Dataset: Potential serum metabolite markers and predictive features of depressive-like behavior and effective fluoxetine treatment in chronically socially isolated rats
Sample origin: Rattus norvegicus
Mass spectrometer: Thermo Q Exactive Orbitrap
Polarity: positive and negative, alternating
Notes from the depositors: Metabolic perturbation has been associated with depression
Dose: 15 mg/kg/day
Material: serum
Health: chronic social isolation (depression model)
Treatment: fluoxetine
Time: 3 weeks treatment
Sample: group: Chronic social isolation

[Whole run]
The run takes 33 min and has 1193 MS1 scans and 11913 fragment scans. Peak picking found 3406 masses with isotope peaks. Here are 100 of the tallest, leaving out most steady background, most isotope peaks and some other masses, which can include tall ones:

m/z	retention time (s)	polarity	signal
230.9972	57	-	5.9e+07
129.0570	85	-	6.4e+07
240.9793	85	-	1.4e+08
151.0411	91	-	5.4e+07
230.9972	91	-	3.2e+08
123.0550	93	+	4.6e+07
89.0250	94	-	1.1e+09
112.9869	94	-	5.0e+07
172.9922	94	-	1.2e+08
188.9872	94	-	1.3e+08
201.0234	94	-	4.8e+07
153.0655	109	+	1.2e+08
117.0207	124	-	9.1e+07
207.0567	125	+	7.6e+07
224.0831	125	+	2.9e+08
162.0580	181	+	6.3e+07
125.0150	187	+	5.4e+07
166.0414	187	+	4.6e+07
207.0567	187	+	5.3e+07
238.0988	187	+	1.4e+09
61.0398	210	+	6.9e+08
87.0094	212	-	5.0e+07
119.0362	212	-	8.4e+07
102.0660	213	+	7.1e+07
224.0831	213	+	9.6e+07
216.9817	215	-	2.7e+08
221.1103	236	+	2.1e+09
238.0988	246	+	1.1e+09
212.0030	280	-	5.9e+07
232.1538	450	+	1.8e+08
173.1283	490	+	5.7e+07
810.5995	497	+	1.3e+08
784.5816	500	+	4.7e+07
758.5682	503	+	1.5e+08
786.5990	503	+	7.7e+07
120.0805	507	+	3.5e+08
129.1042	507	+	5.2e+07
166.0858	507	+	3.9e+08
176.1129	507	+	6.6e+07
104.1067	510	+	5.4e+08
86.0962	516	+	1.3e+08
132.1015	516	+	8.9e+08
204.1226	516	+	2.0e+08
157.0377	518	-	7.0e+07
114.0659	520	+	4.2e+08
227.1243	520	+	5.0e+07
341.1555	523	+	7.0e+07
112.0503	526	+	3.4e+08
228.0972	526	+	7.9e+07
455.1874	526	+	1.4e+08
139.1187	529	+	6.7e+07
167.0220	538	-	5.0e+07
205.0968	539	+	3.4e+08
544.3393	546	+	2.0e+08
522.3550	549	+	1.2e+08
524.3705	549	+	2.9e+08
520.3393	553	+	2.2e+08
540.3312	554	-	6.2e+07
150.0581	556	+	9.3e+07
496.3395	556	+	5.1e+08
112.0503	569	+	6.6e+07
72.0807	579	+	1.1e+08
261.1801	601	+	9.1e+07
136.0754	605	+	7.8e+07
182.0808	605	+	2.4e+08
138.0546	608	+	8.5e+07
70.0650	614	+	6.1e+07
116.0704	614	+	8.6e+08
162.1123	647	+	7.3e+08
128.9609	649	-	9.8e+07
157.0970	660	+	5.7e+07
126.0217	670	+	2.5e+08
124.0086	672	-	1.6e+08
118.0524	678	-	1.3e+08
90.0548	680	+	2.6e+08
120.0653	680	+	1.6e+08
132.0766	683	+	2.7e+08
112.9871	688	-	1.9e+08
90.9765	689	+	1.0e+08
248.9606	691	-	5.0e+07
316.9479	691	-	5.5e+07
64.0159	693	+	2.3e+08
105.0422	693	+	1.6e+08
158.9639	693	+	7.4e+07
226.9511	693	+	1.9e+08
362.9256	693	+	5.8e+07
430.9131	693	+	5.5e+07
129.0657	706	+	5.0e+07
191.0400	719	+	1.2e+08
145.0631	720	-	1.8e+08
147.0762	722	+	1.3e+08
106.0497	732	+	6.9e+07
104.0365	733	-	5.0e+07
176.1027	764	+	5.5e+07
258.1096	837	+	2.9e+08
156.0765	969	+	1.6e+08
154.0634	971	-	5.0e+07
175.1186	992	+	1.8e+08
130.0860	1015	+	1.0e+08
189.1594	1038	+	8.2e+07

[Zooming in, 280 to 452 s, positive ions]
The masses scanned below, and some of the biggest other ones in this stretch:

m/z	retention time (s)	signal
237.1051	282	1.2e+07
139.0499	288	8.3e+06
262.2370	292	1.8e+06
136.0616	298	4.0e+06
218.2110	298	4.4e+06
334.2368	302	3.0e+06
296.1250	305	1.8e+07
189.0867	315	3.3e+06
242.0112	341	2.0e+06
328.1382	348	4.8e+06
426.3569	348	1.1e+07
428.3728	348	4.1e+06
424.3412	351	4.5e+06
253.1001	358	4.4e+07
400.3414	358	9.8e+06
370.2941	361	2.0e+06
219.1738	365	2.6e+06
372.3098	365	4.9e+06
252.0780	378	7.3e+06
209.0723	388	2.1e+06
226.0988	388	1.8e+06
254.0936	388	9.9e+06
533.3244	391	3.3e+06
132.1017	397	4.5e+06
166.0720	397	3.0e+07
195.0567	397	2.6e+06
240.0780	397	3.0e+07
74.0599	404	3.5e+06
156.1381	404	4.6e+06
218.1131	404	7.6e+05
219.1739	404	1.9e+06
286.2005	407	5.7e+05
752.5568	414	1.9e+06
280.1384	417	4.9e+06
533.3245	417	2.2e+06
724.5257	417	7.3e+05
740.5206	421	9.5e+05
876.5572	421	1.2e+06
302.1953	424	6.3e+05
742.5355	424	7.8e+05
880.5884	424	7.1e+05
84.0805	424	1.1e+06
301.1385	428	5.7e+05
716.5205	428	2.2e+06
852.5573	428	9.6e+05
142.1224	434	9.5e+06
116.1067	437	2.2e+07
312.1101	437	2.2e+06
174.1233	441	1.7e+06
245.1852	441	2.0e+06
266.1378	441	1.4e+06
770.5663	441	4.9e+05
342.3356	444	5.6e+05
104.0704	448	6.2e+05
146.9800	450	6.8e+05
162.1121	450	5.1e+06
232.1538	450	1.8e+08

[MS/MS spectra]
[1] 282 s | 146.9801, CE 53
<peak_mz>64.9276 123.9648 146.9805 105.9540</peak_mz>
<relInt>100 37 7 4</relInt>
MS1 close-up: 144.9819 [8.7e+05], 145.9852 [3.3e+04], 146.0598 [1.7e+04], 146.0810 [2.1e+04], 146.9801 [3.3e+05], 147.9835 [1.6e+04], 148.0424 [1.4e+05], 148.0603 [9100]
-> Likely inorganic or metal-containing ion. (p = 0.80)

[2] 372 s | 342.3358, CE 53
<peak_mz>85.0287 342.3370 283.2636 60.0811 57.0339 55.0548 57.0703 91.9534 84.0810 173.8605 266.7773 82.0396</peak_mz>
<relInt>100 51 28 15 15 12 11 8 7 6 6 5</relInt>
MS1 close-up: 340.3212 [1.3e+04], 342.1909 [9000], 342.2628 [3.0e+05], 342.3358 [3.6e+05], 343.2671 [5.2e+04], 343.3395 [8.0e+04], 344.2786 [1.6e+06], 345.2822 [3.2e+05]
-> Best ion formula, uncertain: C21H44NO2+. (p = 0.75).
Candidates for C21H44NO2 [M]+, with the chance of each:
0.19 hexadecanoylcholine, CCCCCCCCCCCCCCCC(=O)OCC[N+](C)(C)C
0.81 other
Annotated peaks:
55.0548: C4H7+
57.0339: C3H5O+
57.0703: C4H9+
60.0811: C3H10N+
84.0810: C5H10N+
85.0287: C4H5O2+
283.2636: C18H35O2+ (loss of C3H9N)
342.3370: C21H44NO2+ (precursor)

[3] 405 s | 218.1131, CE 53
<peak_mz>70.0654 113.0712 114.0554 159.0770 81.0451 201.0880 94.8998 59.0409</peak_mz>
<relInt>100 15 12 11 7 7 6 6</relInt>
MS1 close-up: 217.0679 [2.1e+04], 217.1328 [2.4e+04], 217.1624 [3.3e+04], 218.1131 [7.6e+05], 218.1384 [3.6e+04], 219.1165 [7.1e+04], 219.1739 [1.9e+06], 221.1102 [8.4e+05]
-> Tentative: Acetylcitrulline (C8H15N3O4, [M+H]+), CC(O)=NC(CCCNC(=N)O)C(=O)O, or a close isomer. Class: Carboxylic acids and derivatives.
Annotated peaks:
70.0654: C4H8N+ (loss of C4H8N2O4)
113.0712: C5H9N2O+ (loss of C3H7NO3)
114.0554: C5H8NO2+ (loss of C3H8N2O2)
159.0770: C6H11N2O3+ (loss of C2H5NO)
201.0880: C8H13N2O4+ (loss of NH3)

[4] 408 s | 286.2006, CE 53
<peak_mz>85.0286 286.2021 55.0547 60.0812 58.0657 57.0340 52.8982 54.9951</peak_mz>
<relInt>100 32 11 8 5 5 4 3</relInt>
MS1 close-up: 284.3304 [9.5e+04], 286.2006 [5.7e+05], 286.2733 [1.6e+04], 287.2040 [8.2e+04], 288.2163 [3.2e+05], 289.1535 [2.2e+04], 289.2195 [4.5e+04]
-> The ion is C15H28NO4+. (p = 1.00). Class: Fatty Acyls.
Annotated peaks:
55.0547: C4H7+
57.0340: C3H5O+
58.0657: C3H8N+
60.0812: C3H10N+
85.0286: C4H5O2+
286.2021: C15H28NO4+ (precursor)

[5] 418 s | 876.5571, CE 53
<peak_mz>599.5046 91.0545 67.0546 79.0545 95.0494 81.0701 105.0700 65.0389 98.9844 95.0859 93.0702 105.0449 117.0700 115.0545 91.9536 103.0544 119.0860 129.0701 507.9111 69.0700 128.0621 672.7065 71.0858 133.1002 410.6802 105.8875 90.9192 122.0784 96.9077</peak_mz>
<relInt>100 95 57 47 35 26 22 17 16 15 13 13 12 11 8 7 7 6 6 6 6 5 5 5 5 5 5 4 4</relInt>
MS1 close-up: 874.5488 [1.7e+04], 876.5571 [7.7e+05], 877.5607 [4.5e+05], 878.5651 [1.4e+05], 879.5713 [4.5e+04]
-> Fragments are those of a phosphatidylinositol. Mass fits PI 36:4, C45H79O13P, as [M+NH4]+.
Annotated peaks:
65.0389: C5H5+
67.0546: C5H7+
69.0700: C5H9+
71.0858: C5H11+
79.0545: C6H7+
81.0701: C6H9+
91.0545: C7H7+
93.0702: C7H9+
95.0494: C6H7O+
95.0859: C7H11+
98.9844: H4O4P+
103.0544: C8H7+
105.0700: C8H9+
115.0545: C9H7+
117.0700: C9H9+
119.0860: C9H11+
129.0701: C10H9+
599.5046: C39H67O4+

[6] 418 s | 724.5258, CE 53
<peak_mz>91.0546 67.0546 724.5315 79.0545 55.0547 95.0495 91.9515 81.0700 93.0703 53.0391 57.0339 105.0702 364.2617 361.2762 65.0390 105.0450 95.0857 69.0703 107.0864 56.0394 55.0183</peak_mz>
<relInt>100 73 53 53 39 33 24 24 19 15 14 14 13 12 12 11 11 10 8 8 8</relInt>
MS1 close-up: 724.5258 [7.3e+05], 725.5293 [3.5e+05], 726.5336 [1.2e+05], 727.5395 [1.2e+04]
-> The ion is C41H75NO7P+. (p = 0.96). Class: Glycerophospholipids.
Annotated peaks:
53.0391: C4H5+
55.0183: C3H3O+
55.0547: C4H7+
57.0339: C3H5O+
65.0390: C5H5+
67.0546: C5H7+
69.0703: C5H9+
79.0545: C6H7+
81.0700: C6H9+
91.0546: C7H7+
93.0703: C7H9+
95.0495: C6H7O+
95.0857: C7H11+
105.0702: C8H9+
107.0864: C8H11+
364.2617: C18H39NO4P+
724.5315: C41H75NO7P+ (precursor)

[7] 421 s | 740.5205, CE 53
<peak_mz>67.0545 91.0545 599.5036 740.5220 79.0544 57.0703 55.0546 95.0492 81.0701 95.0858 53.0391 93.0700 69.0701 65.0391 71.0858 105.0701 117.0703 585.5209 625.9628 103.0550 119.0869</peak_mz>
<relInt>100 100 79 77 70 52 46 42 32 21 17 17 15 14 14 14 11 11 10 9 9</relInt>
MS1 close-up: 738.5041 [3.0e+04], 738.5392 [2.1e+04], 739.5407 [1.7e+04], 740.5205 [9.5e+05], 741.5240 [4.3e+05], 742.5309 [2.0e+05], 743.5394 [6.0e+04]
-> PE 36:4, C41H74NO8P, [M+H]+; phosphatidylethanolamine by its class-specific fragments.
Annotated peaks:
53.0391: C4H5+
55.0546: C4H7+
57.0703: C4H9+
65.0391: C5H5+
67.0545: C5H7+
69.0701: C5H9+
71.0858: C5H11+
79.0544: C6H7+
81.0701: C6H9+
91.0545: C7H7+
93.0700: C7H9+
95.0492: C6H7O+
95.0858: C7H11+
103.0550: C8H7+
105.0701: C8H9+
117.0703: C9H9+
599.5036: C39H67O4+ (loss of C2H8NO4P)
740.5220: C41H75NO8P+ (precursor)

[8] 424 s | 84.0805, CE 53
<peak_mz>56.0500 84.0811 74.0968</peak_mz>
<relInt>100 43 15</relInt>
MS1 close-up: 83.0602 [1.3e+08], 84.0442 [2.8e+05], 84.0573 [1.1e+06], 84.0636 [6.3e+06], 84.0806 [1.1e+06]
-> The ion is C5H10N+. (p = 1.00).
Candidates for C5H11NO [M+H-H2O]+, with the chance of each:
0.17 N-Butylformamide, CCCCNC=O
0.03 Diethylformamide, CCN(C=O)CC
0.80 other
Annotated peaks:
56.0500: C3H6N+ (loss of C2H4)
84.0811: C5H10N+ (precursor)

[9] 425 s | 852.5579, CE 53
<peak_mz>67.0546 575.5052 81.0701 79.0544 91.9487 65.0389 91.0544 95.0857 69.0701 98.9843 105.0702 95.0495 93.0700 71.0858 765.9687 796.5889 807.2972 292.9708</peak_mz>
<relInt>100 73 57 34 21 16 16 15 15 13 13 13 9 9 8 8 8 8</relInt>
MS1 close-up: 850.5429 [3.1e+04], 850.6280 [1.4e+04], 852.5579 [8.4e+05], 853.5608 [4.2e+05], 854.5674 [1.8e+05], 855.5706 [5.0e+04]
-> phosphatidylinositol; PI 34:2; C43H79O13P; [M+NH4]+.
Annotated peaks:
65.0389: C5H5+
67.0546: C5H7+
69.0701: C5H9+
71.0858: C5H11+
79.0544: C6H7+
81.0701: C6H9+
91.0544: C7H7+
93.0700: C7H9+
95.0495: C6H7O+
95.0857: C7H11+
98.9843: H4O4P+
105.0702: C8H9+
292.9708: C8H6O10P+
575.5052: C37H67O4+

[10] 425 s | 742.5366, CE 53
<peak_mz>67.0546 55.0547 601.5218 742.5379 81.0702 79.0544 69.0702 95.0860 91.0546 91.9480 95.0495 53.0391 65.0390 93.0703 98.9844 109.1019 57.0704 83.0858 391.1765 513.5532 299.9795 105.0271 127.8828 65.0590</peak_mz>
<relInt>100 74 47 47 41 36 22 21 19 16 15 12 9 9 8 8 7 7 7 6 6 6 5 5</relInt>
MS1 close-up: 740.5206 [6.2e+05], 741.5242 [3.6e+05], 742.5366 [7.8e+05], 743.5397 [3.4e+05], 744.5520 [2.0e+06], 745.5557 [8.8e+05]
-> PE 36:3, C41H76NO8P, [M+H]+; phosphatidylethanolamine by its class-specific fragments.
Annotated peaks:
53.0391: C4H5+
55.0547: C4H7+
57.0704: C4H9+
65.0390: C5H5+
67.0546: C5H7+
69.0702: C5H9+
79.0544: C6H7+
81.0702: C6H9+
83.0858: C6H11+
91.0546: C7H7+
93.0703: C7H9+
95.0495: C6H7O+
95.0860: C7H11+
98.9844: H4O4P+
109.1019: C8H13+
601.5218: C39H69O4+ (loss of C2H8NO4P)
742.5379: C41H77NO8P+ (precursor)

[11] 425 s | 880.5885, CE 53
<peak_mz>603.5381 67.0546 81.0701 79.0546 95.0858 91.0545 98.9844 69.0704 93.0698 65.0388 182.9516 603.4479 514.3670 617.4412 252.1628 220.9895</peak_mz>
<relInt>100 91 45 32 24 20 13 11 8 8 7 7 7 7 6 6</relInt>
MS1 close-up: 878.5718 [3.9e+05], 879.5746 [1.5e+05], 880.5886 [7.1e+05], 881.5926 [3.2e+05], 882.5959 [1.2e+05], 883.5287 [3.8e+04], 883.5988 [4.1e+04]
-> phosphatidylinositol; PI 36:2; C45H83O13P; [M+NH4]+.
Annotated peaks:
65.0388: C5H5+
67.0546: C5H7+
69.0704: C5H9+
79.0546: C6H7+
81.0701: C6H9+
91.0545: C7H7+
93.0698: C7H9+
95.0858: C7H11+
98.9844: H4O4P+
514.3670: C28H53NO5P+
603.4479: C33H63O9+
603.5381: C39H71O4+
617.4412: C30H66O10P+

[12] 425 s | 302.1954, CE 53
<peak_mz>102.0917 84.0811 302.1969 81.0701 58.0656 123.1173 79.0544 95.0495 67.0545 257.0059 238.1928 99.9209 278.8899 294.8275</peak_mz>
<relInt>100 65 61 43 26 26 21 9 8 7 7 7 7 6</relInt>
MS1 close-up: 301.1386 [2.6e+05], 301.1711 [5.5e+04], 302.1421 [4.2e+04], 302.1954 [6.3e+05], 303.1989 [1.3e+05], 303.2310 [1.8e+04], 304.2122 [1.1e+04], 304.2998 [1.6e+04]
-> Likely formula C15H27NO5 ([M+H]+, ion C15H28NO5+). (p = 0.89).
Candidates for C15H27NO5 [M+H]+, with the chance of each:
0.43 CC1(C)CC(OC(=O)CCC(=O)O)CC(C)(C)N1CCO
0.57 other
Annotated peaks:
58.0656: C3H8N+
67.0545: C5H7+
79.0544: C6H7+
81.0701: C6H9+
84.0811: C5H10N+
95.0495: C6H7O+
102.0917: C5H12NO+
123.1173: C9H15+ (loss of C6H13NO5)
302.1969: C15H28NO5+ (precursor)

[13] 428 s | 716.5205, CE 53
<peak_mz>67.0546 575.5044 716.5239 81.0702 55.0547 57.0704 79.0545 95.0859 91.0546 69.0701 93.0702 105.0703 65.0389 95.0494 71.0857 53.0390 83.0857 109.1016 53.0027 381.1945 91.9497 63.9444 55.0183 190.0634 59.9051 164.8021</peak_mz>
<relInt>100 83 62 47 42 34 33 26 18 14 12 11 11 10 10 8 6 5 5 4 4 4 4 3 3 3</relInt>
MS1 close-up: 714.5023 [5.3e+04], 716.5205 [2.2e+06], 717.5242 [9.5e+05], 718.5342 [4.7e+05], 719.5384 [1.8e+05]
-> Lipid: PE 34:2 (C39H74NO8P, [M+H]+).
Annotated peaks:
53.0027: C3HO+
53.0390: C4H5+
55.0547: C4H7+
57.0704: C4H9+
65.0389: C5H5+
67.0546: C5H7+
69.0701: C5H9+
71.0857: C5H11+
79.0545: C6H7+
81.0702: C6H9+
83.0857: C6H11+
91.0546: C7H7+
93.0702: C7H9+
95.0494: C6H7O+
95.0859: C7H11+
105.0703: C8H9+
109.1016: C8H13+
575.5044: C37H67O4+ (loss of C2H8NO4P)
716.5239: C39H75NO8P+ (precursor)

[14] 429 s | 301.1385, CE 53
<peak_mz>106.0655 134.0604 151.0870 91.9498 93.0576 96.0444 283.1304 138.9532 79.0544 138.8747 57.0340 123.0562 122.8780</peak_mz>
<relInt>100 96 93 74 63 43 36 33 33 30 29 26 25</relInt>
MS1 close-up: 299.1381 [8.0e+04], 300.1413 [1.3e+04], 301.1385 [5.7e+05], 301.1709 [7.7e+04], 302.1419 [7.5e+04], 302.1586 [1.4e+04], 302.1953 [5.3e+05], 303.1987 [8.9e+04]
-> Best ion formula, uncertain: C13H21N2O6+. (p = 0.71).
Annotated peaks:
57.0340: C3H5O+
79.0544: C6H7+
93.0576: C6H7N+•
96.0444: C5H6NO+
106.0655: C7H8N+ (loss of C6H13NO6)
123.0562: C6H7N2O+ (loss of C7H14O5)
134.0604: C8H8NO+ (loss of C5H13NO5)
151.0870: C8H11N2O+ (loss of C5H10O5)
283.1304: C13H19N2O5+ (loss of H2O)

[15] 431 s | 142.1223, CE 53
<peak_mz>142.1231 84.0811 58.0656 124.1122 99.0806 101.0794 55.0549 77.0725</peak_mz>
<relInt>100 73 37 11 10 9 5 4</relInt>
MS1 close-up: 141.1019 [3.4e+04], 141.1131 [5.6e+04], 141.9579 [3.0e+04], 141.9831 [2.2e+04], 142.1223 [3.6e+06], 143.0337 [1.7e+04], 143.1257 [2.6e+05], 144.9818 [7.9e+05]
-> The ion is C8H16NO+. (p = 1.00).
Annotated peaks:
55.0549: C4H7+ (loss of C4H9NO)
58.0656: C3H8N+ (loss of C5H8O)
84.0811: C5H10N+ (loss of C3H6O)
99.0806: C6H11O+ (loss of C2H5N)
124.1122: C8H14N+ (loss of H2O)
142.1231: C8H16NO+ (precursor)

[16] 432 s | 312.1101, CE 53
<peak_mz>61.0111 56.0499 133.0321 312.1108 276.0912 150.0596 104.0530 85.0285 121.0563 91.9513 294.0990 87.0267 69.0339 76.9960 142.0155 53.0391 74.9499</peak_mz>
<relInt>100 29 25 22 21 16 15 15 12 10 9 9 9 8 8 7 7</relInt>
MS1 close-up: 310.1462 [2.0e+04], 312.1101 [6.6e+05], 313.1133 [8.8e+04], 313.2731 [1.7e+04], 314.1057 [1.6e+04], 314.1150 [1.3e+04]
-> Likely formula C11H21NO7S ([M+H]+, ion C11H22NO7S+). (p = 0.95).
Annotated peaks:
53.0391: C4H5+
56.0499: C3H6N+
61.0111: C2H5S+
69.0339: C4H5O+
85.0285: C4H5O2+
87.0267: C4H7S+
104.0530: C4H10NS+
133.0321: C5H9O2S+ (loss of C6H13NO5)
150.0596: C5H12NO2S+ (loss of C6H10O5)
276.0912: C11H18NO5S+ (loss of 2 H2O)
312.1108: C11H22NO7S+ (precursor)

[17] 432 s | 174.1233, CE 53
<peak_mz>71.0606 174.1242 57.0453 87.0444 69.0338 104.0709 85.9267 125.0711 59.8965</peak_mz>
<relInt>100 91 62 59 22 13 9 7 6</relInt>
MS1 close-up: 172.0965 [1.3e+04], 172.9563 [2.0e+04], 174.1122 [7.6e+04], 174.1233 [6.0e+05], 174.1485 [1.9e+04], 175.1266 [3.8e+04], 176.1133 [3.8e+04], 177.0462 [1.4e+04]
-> Likely formula C7H15N3O2 ([M+H]+, ion C7H16N3O2+). (p = 0.96). Class: Carboxylic acids and derivatives.
Candidates for C7H15N3O2 [M+H]+, with the chance of each:
0.21 CN=C(NC)NCCCC(=O)O (in silico)
0.79 other
Annotated peaks:
57.0453: C2H5N2+ (loss of C5H11NO2)
69.0338: C4H5O+ (loss of C3H11N3O)
71.0606: C3H7N2+ (loss of C4H9NO2)
87.0444: C4H7O2+ (loss of C3H9N3)
104.0709: C4H10NO2+ (loss of C3H6N2)
125.0711: C6H9N2O+
174.1242: C7H16N3O2+ (precursor)

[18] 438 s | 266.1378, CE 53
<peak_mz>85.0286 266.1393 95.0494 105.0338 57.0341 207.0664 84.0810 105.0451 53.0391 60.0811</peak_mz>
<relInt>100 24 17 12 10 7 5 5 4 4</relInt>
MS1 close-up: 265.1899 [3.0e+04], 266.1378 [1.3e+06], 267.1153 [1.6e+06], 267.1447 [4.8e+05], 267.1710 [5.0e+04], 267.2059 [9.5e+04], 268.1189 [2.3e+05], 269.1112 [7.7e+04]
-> The ion is C14H20NO4+. (p = 1.00).
Annotated peaks:
57.0341: C3H5O+
84.0810: C5H10N+ (loss of C9H10O4)
85.0286: C4H5O2+ (loss of C10H15NO2)
95.0494: C6H7O+ (loss of C8H13NO3)
105.0338: C7H5O+ (loss of C7H15NO3)
207.0664: C11H11O4+ (loss of C3H9N)
266.1393: C14H20NO4+ (precursor)

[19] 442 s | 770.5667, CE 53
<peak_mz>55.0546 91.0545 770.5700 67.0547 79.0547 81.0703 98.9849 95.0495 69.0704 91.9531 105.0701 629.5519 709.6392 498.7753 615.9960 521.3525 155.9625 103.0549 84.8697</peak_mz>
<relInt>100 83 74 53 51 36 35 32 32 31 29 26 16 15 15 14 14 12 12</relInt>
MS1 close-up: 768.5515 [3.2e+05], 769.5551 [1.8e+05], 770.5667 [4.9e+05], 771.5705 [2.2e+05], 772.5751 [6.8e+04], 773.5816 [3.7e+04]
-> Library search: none. No confident formula. Precursor loses C2H8NO4P to 629.5519.

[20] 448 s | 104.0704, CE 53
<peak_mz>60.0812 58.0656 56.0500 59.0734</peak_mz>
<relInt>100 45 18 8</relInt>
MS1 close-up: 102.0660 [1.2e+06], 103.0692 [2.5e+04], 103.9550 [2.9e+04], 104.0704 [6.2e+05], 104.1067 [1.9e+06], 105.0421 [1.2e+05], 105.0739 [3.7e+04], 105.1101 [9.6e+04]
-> Likely formula C4H9NO2 ([M+H]+, ion C4H10NO2+). (p = 0.74) The spectrum may be mixed.
Annotated peaks:
56.0500: C3H6N+ (loss of CH4O2)
58.0656: C3H8N+ (loss of CH2O2)
60.0812: C3H10N+ (loss of CO2)

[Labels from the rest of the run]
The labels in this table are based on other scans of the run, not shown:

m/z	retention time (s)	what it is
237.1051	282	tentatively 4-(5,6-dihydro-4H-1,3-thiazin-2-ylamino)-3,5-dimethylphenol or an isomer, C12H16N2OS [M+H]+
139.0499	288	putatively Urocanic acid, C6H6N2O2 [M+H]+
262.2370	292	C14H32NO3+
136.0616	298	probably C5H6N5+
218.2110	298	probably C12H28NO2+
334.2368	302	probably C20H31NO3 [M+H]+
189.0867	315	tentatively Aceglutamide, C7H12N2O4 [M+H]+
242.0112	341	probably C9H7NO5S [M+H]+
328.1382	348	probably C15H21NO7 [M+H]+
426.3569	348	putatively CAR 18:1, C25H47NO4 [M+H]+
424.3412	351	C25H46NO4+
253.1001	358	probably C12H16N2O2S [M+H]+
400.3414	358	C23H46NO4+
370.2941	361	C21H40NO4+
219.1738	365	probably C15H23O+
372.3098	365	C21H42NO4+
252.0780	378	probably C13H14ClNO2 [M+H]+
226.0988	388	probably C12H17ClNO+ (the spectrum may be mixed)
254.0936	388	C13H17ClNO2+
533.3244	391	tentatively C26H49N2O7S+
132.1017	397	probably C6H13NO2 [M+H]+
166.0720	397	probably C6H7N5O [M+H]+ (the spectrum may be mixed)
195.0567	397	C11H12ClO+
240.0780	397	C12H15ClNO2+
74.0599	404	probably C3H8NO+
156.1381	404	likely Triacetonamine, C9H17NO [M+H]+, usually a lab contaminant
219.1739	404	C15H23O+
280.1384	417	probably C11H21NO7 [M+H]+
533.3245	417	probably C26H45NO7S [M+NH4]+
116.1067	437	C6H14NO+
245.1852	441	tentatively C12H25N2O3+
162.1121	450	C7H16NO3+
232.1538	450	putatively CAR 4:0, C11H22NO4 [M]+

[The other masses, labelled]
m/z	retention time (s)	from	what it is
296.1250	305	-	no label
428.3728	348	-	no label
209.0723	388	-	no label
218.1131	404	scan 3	tentatively Acetylcitrulline or an isomer, C8H15N3O4 [M+H]+
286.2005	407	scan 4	C15H28NO4+
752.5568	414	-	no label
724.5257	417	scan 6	C41H75NO7P+
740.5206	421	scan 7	PE 36:4, C41H74NO8P [M+H]+
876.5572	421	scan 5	PI 36:4, C45H79O13P [M+NH4]+
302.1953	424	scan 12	probably C15H27NO5 [M+H]+
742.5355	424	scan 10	PE 36:3, C41H76NO8P [M+H]+
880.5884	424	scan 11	PI 36:2, C45H83O13P [M+NH4]+
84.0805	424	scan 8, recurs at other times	C5H10N+ (perhaps background, or a peak's tail)
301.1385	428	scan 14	tentatively C13H21N2O6+
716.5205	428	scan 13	PE 34:2, C39H74NO8P [M+H]+
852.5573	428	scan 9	PI 34:2, C43H79O13P [M+NH4]+
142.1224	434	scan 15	C8H16NO+
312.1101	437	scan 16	probably C11H21NO7S [M+H]+
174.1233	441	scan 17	probably C7H15N3O2 [M+H]+
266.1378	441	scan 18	C14H20NO4+
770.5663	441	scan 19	no label
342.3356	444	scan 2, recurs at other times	tentatively C21H44NO2+ (perhaps background, or a peak's tail)
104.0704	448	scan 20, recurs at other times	probably C4H9NO2 [M+H]+ (the spectrum may be mixed) (perhaps background, or a peak's tail)
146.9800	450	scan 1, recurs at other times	probably an inorganic or metal-containing ion (perhaps background, or a peak's tail)